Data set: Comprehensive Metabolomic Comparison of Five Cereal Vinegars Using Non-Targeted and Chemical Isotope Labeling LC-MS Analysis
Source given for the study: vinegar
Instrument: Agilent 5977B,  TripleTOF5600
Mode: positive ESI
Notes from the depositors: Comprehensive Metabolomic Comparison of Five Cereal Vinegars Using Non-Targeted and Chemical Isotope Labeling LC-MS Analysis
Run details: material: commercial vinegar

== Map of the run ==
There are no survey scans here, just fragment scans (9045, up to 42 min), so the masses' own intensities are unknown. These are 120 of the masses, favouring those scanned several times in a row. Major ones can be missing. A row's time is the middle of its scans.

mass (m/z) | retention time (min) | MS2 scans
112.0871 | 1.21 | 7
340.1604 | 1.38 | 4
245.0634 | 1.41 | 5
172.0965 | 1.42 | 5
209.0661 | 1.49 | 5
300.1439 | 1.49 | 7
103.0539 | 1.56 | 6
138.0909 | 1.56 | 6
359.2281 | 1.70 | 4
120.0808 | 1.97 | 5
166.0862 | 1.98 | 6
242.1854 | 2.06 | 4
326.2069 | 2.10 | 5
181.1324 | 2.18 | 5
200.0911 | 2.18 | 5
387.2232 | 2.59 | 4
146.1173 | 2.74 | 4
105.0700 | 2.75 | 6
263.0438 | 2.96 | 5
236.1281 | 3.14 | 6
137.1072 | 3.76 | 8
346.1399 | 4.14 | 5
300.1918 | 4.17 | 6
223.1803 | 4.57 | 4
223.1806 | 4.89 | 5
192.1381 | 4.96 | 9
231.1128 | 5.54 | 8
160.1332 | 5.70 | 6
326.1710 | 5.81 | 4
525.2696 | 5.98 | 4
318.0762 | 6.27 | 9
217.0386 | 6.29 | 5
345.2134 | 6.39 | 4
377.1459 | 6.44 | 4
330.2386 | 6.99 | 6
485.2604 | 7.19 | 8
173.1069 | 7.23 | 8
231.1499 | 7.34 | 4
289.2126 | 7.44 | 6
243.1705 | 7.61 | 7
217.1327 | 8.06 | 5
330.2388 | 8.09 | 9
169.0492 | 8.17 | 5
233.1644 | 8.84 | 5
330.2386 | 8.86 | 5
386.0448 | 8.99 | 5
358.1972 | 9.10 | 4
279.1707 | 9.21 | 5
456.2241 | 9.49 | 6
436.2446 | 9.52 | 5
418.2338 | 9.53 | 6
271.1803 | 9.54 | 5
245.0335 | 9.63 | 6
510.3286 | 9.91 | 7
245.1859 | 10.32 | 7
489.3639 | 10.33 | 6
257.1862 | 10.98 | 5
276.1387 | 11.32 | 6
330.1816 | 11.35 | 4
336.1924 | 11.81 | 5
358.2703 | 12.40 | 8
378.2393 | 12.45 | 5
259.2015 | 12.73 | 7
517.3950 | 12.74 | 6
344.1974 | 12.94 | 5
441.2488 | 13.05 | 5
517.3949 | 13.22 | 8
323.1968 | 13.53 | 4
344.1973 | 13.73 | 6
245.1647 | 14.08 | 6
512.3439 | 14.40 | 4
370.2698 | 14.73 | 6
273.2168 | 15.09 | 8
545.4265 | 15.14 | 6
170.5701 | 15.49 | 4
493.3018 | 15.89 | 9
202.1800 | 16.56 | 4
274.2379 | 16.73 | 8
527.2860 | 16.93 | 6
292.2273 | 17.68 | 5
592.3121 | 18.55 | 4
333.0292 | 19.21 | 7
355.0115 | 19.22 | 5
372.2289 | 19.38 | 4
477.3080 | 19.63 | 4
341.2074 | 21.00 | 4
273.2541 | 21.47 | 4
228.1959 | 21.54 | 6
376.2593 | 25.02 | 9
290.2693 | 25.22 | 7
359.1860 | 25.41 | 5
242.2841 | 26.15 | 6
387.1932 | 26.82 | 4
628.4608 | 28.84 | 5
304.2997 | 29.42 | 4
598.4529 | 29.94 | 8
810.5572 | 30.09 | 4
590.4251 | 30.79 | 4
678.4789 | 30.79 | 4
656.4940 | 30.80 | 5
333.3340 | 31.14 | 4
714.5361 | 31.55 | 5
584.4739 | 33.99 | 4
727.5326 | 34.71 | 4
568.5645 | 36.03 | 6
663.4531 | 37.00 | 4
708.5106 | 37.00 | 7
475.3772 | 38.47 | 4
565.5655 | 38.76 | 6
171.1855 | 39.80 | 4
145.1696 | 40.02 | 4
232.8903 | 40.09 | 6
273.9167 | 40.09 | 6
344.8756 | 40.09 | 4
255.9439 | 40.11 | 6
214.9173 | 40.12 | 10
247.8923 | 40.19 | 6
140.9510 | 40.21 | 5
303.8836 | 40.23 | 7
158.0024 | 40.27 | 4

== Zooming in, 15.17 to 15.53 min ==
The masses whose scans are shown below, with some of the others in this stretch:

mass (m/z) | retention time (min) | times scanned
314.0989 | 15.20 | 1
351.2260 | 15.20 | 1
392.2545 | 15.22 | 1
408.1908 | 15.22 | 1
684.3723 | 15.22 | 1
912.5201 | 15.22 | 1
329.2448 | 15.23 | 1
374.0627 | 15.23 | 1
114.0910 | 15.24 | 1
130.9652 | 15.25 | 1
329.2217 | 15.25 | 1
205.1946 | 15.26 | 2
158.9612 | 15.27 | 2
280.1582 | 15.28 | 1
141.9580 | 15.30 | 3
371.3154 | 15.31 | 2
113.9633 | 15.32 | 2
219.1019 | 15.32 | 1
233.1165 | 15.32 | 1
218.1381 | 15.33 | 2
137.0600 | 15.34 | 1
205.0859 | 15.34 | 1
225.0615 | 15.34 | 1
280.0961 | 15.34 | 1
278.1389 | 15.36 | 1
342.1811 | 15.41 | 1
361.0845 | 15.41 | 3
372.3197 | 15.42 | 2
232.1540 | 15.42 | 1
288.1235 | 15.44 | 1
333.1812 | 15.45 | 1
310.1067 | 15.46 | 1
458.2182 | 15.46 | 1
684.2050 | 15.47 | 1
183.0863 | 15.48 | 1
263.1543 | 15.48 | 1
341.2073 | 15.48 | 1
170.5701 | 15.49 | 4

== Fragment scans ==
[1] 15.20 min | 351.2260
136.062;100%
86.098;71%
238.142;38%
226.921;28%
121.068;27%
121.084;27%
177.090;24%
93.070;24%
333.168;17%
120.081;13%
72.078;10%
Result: Fragments with one fitting formula: 120.081 C8H10N+, 93.070 C7H9+.

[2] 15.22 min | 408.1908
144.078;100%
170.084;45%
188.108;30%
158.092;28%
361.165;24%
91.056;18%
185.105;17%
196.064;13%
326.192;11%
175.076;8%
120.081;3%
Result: Ion formula probably C23H26N3O4+. Estimated probability 0.52.

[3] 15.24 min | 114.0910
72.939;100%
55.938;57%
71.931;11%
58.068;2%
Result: Ion formula probably C6H12NO+. May be an in-source fragment. Some main peaks are unassigned, so the spectrum may be mixed.

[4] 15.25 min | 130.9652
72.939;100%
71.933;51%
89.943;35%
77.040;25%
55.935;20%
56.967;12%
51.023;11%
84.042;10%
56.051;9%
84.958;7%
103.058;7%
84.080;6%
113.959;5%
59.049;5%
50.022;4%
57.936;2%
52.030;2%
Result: Reads as inorganic or metal-containing ion. Estimated probability 0.80.

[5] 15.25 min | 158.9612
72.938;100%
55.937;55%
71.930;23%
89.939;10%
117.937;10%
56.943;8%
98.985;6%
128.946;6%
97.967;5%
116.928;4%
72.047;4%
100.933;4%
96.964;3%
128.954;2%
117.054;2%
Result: Reads as inorganic or metal-containing ion. Estimated probability 0.80.

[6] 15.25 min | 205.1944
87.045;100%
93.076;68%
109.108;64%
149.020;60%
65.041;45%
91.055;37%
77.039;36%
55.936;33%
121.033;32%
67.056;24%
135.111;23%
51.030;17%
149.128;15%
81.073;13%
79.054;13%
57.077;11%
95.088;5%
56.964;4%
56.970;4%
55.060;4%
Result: Ion formula probably C15H25+. Some main peaks are unassigned, so the spectrum may be mixed.

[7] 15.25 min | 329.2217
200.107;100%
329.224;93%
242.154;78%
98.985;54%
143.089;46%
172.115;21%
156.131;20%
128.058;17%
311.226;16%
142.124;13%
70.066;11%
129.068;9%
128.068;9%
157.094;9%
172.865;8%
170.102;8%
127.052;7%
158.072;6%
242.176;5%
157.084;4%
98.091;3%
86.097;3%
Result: Ion C20H29N2O2+, likely [M+H]+ of C20H28N2O2; structure open. Estimated probability 0.71.
Chance of each structure for C20H28N2O2 [M+H]+: CCN(CC)CCCN1C(=O)CC2(CCCc3ccccc32)C1=O, p=14%; COc1ccc(-c2cc(CN3CCOCC3)c(C)n2C(C)C)cc1, p=9%; CCN(C)CCCCN1C(=O)CC2(CCCc3ccccc32)C1=O, p=5%; CCOC1CCN(Cc2c(OC3CC3)cc(C)c3[nH]ccc23)CC1, p=4%; CCCNCCCCN1C(=O)CC2(CCCc3ccccc32)C1=O, p=4%; none of these, p=64%

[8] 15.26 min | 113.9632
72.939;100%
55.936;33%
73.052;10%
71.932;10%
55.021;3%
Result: Reads as inorganic or metal-containing ion. Estimated probability 0.80.

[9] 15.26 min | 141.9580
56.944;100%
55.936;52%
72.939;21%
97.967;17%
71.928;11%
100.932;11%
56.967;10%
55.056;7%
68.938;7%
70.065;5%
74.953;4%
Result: Reads as inorganic or metal-containing ion. Estimated probability 0.80.

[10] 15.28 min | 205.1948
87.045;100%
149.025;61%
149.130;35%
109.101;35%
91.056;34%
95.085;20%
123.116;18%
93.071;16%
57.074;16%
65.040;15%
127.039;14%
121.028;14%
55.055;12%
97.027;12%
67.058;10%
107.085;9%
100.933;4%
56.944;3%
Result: Ion formula probably C15H25+. This spectrum alone may not be enough to confirm it. Some main peaks are unassigned, so the spectrum may be mixed.

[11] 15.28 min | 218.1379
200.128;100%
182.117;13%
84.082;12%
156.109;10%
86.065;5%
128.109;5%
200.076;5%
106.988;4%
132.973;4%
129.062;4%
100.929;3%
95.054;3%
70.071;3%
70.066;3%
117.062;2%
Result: Neutral losses: H2O to 200.128, 2 H2O to 182.117. Ion formula probably C10H20NO4+. This spectrum alone may not be enough to confirm it. Estimated probability 0.80.

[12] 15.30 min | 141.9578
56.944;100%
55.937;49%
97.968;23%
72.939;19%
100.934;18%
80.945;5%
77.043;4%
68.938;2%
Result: Reads as inorganic or metal-containing ion. Estimated probability 0.80.

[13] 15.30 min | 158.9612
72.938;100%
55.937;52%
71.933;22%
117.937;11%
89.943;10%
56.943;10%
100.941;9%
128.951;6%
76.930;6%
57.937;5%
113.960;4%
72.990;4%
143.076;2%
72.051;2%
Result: Reads as inorganic or metal-containing ion. Estimated probability 0.80.

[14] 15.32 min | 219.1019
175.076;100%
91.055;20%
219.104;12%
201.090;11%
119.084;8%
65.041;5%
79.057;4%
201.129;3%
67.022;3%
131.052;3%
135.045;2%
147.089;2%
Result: Ion C13H15O3+, likely [M+H]+ of C13H14O3; structure open. Estimated probability 0.72.

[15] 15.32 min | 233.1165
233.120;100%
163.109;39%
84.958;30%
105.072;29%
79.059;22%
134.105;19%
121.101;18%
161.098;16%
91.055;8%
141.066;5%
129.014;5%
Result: Fragments with one fitting formula: 121.101 C9H13+, 91.055 C7H7+. Often a marker: 91.055 (benzyl or tropylium); isomers are possible.

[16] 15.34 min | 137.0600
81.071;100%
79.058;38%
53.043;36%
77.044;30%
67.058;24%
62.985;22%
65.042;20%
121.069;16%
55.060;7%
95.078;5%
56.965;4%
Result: The ion is C8H9O2+. Some main peaks are unassigned, so the spectrum may be mixed.

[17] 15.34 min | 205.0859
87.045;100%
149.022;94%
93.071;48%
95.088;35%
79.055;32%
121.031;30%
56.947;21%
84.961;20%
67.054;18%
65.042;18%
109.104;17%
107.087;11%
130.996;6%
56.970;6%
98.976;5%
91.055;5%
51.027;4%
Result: Ion formula probably C12H13O3+. Another ion of the same compound would help confirm this.

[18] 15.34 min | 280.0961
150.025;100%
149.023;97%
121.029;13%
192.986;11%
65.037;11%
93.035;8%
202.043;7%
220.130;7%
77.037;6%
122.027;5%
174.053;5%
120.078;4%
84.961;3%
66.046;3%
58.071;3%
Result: Ion formula probably C18H16OP+. What was isolated is the M+1 isotope of that ion.

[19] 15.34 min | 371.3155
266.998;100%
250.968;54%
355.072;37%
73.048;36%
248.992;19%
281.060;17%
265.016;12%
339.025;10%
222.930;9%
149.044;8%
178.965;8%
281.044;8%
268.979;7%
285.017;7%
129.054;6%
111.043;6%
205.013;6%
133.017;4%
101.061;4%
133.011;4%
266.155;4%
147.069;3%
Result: Reads as siloxane background ion. Estimated probability 0.95.

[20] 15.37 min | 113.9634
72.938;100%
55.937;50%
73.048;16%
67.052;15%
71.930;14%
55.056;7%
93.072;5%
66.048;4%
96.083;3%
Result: Reads as inorganic or metal-containing ion. Estimated probability 0.80.

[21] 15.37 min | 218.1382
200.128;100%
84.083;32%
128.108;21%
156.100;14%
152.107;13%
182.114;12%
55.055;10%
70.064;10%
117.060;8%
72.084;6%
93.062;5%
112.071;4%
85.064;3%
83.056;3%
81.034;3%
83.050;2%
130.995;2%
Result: The ion is C10H20NO4+. Estimated probability 1.00.

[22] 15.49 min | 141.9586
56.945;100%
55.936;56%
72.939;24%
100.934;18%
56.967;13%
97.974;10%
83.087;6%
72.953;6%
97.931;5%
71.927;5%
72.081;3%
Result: Reads as inorganic or metal-containing ion. Estimated probability 0.80.

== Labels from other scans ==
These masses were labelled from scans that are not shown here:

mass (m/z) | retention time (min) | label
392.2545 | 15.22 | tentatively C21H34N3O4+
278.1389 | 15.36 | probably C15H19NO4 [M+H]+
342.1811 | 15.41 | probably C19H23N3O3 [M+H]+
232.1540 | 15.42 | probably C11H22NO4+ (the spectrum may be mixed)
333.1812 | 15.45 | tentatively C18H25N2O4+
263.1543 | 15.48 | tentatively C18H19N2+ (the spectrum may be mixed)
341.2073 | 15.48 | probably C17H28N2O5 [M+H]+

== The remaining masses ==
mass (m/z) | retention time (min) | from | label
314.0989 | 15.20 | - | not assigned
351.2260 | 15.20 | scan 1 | not assigned
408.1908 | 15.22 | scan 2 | tentatively C23H26N3O4+
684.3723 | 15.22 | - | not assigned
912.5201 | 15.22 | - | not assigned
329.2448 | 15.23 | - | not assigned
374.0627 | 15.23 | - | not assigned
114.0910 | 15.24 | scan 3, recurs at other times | tentatively C6H12NO+ (the spectrum may be mixed) (perhaps background, or a peak's tail)
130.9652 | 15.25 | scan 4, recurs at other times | probably an inorganic or metal-containing ion (perhaps background, or a peak's tail)
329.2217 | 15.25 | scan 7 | probably C20H28N2O2 [M+H]+
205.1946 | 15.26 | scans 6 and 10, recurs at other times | tentatively C15H25+ (the spectrum may be mixed) (perhaps background, or a peak's tail)
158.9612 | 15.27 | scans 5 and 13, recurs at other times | probably an inorganic or metal-containing ion (perhaps background, or a peak's tail)
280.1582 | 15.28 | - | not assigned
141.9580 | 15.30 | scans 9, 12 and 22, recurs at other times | probably an inorganic or metal-containing ion (perhaps background, or a peak's tail)
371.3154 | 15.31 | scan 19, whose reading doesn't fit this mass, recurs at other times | not assigned (perhaps background, or a peak's tail)
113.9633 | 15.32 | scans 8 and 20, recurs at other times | probably an inorganic or metal-containing ion (perhaps background, or a peak's tail)
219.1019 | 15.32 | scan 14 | probably C13H14O3 [M+H]+
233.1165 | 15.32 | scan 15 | not assigned
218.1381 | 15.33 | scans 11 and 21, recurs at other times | tentatively C10H20NO4+ (perhaps background, or a peak's tail)
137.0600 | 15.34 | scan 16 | probably C8H9O2+ (the spectrum may be mixed)
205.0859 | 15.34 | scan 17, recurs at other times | tentatively C12H13O3+ (perhaps background, or a peak's tail)
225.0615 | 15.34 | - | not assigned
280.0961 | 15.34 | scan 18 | perhaps an isotope peak of C18H16OP+
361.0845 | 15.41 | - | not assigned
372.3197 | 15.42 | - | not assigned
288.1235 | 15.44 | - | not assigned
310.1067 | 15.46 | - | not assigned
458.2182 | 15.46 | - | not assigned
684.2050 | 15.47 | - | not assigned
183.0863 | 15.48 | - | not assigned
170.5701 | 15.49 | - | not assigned